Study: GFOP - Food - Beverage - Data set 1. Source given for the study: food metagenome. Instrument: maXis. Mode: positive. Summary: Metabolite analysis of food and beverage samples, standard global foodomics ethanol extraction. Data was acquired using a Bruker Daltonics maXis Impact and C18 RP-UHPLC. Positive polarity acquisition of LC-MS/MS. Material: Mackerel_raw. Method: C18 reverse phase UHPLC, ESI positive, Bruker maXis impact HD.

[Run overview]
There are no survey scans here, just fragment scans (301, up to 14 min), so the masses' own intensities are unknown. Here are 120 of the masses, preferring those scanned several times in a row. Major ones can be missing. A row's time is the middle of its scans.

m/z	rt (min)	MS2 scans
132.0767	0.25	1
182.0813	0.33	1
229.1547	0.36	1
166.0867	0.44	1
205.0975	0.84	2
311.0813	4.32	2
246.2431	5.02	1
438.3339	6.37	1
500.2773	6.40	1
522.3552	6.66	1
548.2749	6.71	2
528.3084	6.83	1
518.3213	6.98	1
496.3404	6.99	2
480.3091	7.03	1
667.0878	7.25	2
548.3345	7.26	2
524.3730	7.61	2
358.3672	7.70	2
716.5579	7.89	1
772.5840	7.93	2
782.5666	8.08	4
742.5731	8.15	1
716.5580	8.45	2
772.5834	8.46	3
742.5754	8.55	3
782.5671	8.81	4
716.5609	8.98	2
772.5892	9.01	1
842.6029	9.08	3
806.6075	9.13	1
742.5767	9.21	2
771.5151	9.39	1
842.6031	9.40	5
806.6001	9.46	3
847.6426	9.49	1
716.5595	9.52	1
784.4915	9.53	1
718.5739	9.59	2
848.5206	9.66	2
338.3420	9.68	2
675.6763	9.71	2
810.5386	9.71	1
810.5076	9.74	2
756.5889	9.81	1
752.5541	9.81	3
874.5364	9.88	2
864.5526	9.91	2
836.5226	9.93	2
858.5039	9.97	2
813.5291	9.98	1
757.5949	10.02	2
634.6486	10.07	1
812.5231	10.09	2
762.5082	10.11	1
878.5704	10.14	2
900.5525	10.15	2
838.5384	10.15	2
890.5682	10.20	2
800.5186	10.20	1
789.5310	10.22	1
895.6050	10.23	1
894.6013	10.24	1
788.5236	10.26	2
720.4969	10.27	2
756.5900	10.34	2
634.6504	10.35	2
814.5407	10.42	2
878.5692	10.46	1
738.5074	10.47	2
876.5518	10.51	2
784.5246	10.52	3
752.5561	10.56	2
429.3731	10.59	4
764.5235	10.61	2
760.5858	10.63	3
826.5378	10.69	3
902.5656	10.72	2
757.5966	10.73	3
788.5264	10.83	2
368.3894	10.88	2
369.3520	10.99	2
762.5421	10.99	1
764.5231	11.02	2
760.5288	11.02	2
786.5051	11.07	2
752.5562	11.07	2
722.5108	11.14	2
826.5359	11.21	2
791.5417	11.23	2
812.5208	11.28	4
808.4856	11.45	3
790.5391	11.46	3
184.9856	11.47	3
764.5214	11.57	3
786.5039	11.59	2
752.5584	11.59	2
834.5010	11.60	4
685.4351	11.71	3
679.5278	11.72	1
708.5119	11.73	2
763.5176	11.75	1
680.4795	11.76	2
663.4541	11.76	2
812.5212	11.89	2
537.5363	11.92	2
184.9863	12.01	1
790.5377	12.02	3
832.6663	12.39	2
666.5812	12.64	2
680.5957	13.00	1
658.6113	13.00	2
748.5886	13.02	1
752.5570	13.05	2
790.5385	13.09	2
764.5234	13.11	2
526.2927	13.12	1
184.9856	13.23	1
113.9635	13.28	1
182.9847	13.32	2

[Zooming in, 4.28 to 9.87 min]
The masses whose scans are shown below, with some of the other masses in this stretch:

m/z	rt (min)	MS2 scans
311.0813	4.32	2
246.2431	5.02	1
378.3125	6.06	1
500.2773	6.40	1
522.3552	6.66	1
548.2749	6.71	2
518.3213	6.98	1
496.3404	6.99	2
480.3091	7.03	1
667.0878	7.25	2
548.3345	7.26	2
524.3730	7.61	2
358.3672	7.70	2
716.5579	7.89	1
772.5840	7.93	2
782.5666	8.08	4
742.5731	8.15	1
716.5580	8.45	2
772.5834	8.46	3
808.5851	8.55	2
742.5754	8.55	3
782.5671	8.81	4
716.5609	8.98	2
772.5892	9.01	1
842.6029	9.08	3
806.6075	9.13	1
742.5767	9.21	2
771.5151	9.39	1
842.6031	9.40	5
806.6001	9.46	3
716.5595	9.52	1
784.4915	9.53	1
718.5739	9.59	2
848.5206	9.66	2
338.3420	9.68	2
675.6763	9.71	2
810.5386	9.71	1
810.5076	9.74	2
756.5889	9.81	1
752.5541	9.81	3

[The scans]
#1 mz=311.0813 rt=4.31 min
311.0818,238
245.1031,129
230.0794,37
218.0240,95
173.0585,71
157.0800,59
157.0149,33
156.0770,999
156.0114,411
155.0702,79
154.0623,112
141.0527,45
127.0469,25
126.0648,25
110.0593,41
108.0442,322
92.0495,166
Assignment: Likely Sulfadimethoxine, COc1cc(NS(=O)(=O)c2ccc(N)cc2)nc(OC)n1 (C12H14N4O4S, [M+H]+). Likely class: Benzene and substituted derivatives.
Structure candidates for C12H14N4O4S [M+H]+, most likely first:
  Sulfadimethoxine, COc1cc(NS(=O)(=O)c2ccc(N)cc2)nc(OC)n1: 0.79
  sulphamoprine, COc1cc(OC)nc(NS(=O)(=O)c2ccc(N)cc2)n1: 0.09
  Sulfadoxine, COc1ncnc(NS(=O)(=O)c2ccc(N)cc2)c1OC: 0.05
  none of these: 0.07
Peak formulas, by exact mass:
  92.0495: C6H6N+
  108.0442: C6H6NO+
  110.0593: C6H8NO+
  154.0623: C8H10O3+•
  155.0702: C8H11O3+
  156.0114: C6H6NO2S+
  156.0770: C6H10N3O2+
  218.0240: C6H8N3O4S+ (C6H7N lost)
  245.1031: C12H13N4O2+ (H2O2S lost)
  311.0818: precursor

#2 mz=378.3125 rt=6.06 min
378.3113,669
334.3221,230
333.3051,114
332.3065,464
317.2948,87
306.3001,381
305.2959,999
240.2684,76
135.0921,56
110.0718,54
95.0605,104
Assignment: Ion C22H40N3O2+, likely [M+H]+ of C22H39N3O2; structure open. Likely class: Carboxylic acids and derivatives.
Structure candidates for C22H39N3O2 [M+H]+, most likely first:
  CCCCCCCCCCCCCCCC1NC(C(=O)O)Cc2[nH]cnc21 (in silico): 0.19
  none of these: 0.81
Peak formulas, by exact mass:
  95.0605: C5H7N2+
  110.0718: C5H8N3+
  135.0921: C8H11N2+
  240.2684: C16H34N+
  305.2959: C20H37N2+ (C2H3NO2 lost)
  317.2948: C21H37N2+ (CH3NO2 lost)
  332.3065: C21H38N3+ (CH2O2 lost)
  334.3221: C21H40N3+ (CO2 lost)
  378.3113: precursor

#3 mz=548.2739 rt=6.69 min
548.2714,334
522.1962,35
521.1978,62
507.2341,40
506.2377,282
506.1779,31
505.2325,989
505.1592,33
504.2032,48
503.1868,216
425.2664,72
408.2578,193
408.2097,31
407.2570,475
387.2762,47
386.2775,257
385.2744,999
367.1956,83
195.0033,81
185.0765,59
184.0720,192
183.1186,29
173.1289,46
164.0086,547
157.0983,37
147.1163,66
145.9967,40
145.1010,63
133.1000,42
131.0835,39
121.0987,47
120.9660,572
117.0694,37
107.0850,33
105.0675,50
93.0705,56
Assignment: The ion is C27H44NNaO7P+. Likely class: Glycerophospholipids.
Peak formulas, by exact mass:
  93.0705: C7H9+
  145.1010: C11H13+
  147.1163: C11H15+
  164.0086: C2H8NNaO4P+
  195.0033: C3H9NaO6P+
  385.2744: C25H37O3+
  505.2325: C25H39NaO7P+ (C2H5N lost)
  548.2714: precursor

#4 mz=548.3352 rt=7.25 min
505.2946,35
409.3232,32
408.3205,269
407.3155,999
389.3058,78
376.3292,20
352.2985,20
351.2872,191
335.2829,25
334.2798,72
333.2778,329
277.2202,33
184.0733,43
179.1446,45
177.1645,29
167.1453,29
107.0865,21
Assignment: The ion is C27H51NO8P+. Likely class: Glycerophospholipids.
Peak formulas, by exact mass:
  333.2778: C22H37O2+
  389.3058: C25H41O3+
  407.3155: C25H43O4+

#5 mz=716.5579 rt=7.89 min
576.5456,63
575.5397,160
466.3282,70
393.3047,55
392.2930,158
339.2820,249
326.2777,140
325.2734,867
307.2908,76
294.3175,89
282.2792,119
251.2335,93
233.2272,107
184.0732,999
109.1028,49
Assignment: The ion is C40H79NO7P+. Likely class: Glycerophospholipids.
Peak formulas, by exact mass:
  233.2272: C17H29+
  282.2792: C18H36NO+
  325.2734: C20H37O3+
  392.2930: C20H43NO4P+
  466.3282: C23H49NO6P+
  575.5397: C38H71O3+

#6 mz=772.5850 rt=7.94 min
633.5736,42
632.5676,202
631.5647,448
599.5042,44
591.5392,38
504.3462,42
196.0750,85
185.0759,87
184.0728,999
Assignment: The ion is C43H83NO8P+. Likely class: Glycerophospholipids.
Peak formulas, by exact mass:
  196.0750: C13H10NO+
  504.3462: C26H51NO6P+
  631.5647: C41H75O4+

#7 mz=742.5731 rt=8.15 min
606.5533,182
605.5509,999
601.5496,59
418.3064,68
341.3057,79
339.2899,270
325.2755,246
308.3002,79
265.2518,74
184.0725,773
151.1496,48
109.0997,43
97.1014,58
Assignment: Level 4: C42H81NO7P+.
Peak formulas, by exact mass:
  97.1014: C7H13+
  265.2518: C18H33O+
  325.2755: C23H35N+•
  339.2899: C21H39O3+
  341.3057: C21H41O3+
  605.5509: C39H73O4+

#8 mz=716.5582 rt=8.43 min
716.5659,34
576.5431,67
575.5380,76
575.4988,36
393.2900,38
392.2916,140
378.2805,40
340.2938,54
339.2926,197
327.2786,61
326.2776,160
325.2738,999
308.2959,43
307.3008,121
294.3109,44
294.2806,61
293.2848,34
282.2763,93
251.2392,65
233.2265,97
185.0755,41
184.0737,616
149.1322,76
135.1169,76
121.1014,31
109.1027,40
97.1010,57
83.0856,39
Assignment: The ion is C40H79NO7P+. Likely class: Glycerophospholipids.
Peak formulas, by exact mass:
  97.1010: C7H13+
  135.1169: C10H15+
  149.1322: C11H17+
  233.2265: C17H29+
  307.3008: C21H39O+
  308.2959: C20H38NO+
  325.2738: C20H37O3+
  339.2926: C24H37N+•
  378.2805: C26H36NO+
  392.2916: C20H43NO4P+
  575.5380: C38H71O3+
  716.5659: precursor

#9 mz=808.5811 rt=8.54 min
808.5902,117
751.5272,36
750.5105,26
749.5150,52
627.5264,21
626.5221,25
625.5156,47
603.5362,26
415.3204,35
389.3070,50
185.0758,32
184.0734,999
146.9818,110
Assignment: Best ion formula, uncertain: C44H84NNaO8P+. Another ion of the same compound would help confirm this.
Peak formulas, by exact mass:
  146.9818: C2H5NaO4P+
  808.5902: precursor

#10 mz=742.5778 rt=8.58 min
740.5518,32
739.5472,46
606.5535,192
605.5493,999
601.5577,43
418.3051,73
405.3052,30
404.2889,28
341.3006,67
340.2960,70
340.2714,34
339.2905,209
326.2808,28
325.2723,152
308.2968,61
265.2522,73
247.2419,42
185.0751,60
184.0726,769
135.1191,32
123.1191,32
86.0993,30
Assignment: Lipid: PC O-34:3 (C42H80NO7P, [M+H]+).
Peak formulas, by exact mass:
  247.2419: C18H31+
  265.2522: C18H33O+
  339.2905: C21H39O3+
  601.5577: C40H73O3+
  605.5493: C39H73O4+

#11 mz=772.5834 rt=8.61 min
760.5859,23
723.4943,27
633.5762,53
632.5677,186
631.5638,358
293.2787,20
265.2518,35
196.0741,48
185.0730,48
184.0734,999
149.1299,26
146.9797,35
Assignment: The ion is C43H83NO8P+. Likely class: Glycerophospholipids.
Peak formulas, by exact mass:
  196.0741: C6H15NO4P+
  631.5638: C41H75O4+

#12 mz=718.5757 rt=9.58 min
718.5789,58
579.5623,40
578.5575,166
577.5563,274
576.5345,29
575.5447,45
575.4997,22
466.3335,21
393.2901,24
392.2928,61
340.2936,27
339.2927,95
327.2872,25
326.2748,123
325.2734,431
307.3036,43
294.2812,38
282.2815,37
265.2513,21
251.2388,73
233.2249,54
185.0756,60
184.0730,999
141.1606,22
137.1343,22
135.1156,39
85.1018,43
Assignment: Best ion formula, uncertain: C40H81NO7P+. Likely class: Glycerophospholipids.
Peak formulas, by exact mass:
  85.1018: C6H13+
  325.2734: C20H37O3+
  392.2928: C20H43NO4P+
  577.5563: C38H73O3+
  718.5789: precursor

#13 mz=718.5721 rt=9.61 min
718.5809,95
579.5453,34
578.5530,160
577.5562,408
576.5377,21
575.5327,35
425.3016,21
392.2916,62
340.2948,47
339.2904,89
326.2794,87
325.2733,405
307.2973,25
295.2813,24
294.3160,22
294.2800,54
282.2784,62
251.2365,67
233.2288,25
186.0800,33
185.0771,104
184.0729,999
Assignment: Best ion formula, uncertain: C40H81NO7P+. Likely class: Glycerophospholipids. A better scan would help confirm this.
Peak formulas, by exact mass:
  251.2365: C17H31O+
  282.2784: C18H36NO+
  294.2800: C19H36NO+
  325.2733: C20H37O3+
  339.2904: C21H39O3+
  392.2916: C20H43NO4P+
  577.5562: C38H73O3+
  578.5530: C37H72NO3+
  718.5809: precursor

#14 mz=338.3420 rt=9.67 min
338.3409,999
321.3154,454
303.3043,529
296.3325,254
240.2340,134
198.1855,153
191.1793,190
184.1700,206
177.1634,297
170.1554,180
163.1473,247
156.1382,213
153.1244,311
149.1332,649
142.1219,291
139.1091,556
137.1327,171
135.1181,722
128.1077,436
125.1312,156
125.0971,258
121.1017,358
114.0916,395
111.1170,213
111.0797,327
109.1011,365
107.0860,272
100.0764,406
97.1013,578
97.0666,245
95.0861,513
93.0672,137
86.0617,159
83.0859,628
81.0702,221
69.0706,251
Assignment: The ion is C22H44NO+. Likely class: Fatty Acyls.
Peak formulas, by exact mass:
  69.0706: C5H9+
  81.0702: C6H9+
  83.0859: C6H11+
  95.0861: C7H11+
  97.1013: C7H13+
  100.0764: C5H10NO+
  107.0860: C8H11+
  109.1011: C8H13+
  111.0797: C7H11O+
  111.1170: C8H15+
  114.0916: C6H12NO+
  121.1017: C9H13+
  125.0971: C8H13O+
  128.1077: C7H14NO+
  137.1327: C10H17+
  142.1219: C8H16NO+
  149.1332: C11H17+
  156.1382: C9H18NO+
  163.1473: C12H19+
  177.1634: C13H21+
  184.1700: C11H22NO+
  198.1855: C12H24NO+
  303.3043: C22H39+ (H2O + NH3 lost)
  321.3154: C22H41O+ (NH3 lost)
  338.3409: precursor

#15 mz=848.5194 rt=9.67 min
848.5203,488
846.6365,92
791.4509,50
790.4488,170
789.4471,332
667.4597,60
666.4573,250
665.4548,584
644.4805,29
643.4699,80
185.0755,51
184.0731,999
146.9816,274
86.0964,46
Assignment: The ion is C48H76NNaO8P+. Likely class: Glycerophospholipids.
Peak formulas, by exact mass:
  86.0964: C5H12N+
  146.9816: C2H5NaO4P+
  789.4471: C45H67NaO8P+ (C3H9N lost)
  848.5203: precursor

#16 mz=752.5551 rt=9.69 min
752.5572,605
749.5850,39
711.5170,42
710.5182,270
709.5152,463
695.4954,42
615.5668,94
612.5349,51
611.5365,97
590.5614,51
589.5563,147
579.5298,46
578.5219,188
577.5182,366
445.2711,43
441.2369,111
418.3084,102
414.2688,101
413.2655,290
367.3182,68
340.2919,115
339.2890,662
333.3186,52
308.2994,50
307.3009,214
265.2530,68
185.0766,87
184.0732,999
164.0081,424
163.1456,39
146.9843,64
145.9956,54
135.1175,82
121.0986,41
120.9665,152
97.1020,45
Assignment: Best ion formula, uncertain: C41H80NNaO7P+. Likely class: Glycerophospholipids.
Peak formulas, by exact mass:
  97.1020: C7H13+
  135.1175: C10H15+
  146.9843: C4H4O4P+
  164.0081: C2H8NNaO4P+
  265.2530: C18H33O+
  307.3009: C21H39O+
  339.2890: C21H39O3+
  367.3182: C21H44NaO3+
  418.3084: C22H45NO4P+
  441.2369: C21H39NaO6P+
  445.2711: C23H42O6P+
  589.5563: C39H73O3+
  611.5365: C39H72NaO3+
  615.5668: C39H76NaO3+
  709.5152: C39H75NaO7P+ (C2H5N lost)
  752.5572: precursor

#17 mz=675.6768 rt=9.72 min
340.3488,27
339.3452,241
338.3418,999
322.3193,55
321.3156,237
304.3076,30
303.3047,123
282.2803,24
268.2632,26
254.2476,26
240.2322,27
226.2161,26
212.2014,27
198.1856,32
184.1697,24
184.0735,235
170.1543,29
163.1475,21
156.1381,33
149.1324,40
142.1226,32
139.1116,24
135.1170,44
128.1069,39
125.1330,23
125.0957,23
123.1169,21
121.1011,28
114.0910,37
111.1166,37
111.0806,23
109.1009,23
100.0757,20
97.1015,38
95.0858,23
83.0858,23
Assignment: Best ion formula, uncertain: C44H87N2O2+.
Peak formulas, by exact mass:
  135.1170: C10H15+
  149.1324: C11H17+
  303.3047: C22H39+
  321.3156: C22H41O+
  338.3418: C22H44NO+

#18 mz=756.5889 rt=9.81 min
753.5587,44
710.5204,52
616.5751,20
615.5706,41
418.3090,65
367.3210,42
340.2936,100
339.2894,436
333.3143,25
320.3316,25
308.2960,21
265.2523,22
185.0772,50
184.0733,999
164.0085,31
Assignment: The ion is C43H83NO7P+. Likely class: Glycerophospholipids.
Peak formulas, by exact mass:
  339.2894: C21H39O3+
  367.3210: C23H43O3+
  418.3090: C22H45NO4P+
  615.5706: C41H75O3+

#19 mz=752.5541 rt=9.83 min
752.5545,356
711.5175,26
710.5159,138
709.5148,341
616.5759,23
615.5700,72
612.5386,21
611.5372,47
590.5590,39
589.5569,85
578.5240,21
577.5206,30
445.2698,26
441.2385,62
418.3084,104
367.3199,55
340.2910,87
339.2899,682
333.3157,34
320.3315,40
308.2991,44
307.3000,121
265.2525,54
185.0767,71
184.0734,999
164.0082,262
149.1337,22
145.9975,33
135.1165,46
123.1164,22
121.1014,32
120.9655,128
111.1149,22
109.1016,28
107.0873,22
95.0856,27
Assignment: Best ion formula, uncertain: C41H80NNaO7P+. Likely class: Glycerophospholipids.
Peak formulas, by exact mass:
  135.1165: C10H15+
  164.0082: C2H8NNaO4P+
  265.2525: C18H33O+
  307.3000: C21H39O+
  320.3315: C22H42N+
  339.2899: C21H39O3+
  418.3084: C22H45NO4P+
  441.2385: C21H39NaO6P+
  589.5569: C39H73O3+
  611.5372: C39H72NaO3+
  615.5700: C39H76NaO3+
  709.5148: C39H75NaO7P+ (C2H5N lost)
  752.5545: precursor

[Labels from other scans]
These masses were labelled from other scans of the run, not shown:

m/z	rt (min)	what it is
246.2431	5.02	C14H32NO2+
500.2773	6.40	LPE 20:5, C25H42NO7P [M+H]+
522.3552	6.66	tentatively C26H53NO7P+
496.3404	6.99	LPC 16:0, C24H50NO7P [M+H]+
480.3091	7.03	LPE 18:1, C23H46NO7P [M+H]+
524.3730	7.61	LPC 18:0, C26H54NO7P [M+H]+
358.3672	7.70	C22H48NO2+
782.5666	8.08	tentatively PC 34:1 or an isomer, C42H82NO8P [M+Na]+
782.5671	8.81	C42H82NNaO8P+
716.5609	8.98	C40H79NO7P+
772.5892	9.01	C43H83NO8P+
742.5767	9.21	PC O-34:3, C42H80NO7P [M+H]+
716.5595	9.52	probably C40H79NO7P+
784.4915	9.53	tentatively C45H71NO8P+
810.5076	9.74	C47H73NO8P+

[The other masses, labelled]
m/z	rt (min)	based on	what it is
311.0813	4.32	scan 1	likely Sulfadimethoxine, C12H14N4O4S [M+H]+, often an added standard
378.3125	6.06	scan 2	probably C22H39N3O2 [M+H]+
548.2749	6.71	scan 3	C27H44NNaO7P+
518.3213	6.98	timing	probably [M+Na]+ of the molecule that gives 496.3404 (LPC 16:0)
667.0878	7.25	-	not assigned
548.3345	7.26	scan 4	C27H51NO8P+
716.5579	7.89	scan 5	C40H79NO7P+
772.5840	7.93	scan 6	C43H83NO8P+
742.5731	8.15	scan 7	C42H81NO7P+
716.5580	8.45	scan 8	C40H79NO7P+
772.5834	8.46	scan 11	C43H83NO8P+
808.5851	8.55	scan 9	tentatively C44H84NNaO8P+
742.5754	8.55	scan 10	PC O-34:3, C42H80NO7P [M+H]+
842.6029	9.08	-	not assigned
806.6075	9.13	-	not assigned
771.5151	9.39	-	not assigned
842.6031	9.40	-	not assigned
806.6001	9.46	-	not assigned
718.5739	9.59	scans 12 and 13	tentatively C40H81NO7P+
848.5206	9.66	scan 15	C48H76NNaO8P+
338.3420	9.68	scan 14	C22H44NO+
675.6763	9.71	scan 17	tentatively C44H87N2O2+
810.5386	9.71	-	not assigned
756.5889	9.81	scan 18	C43H83NO7P+
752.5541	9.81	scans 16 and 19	tentatively C41H80NNaO7P+

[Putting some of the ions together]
- At 6.99 min, 2 masses probably come from one molecule, LPC 16:0 (C24H50NO7P): 496.3404 [M+H]+ and 518.3213 [M+Na]+.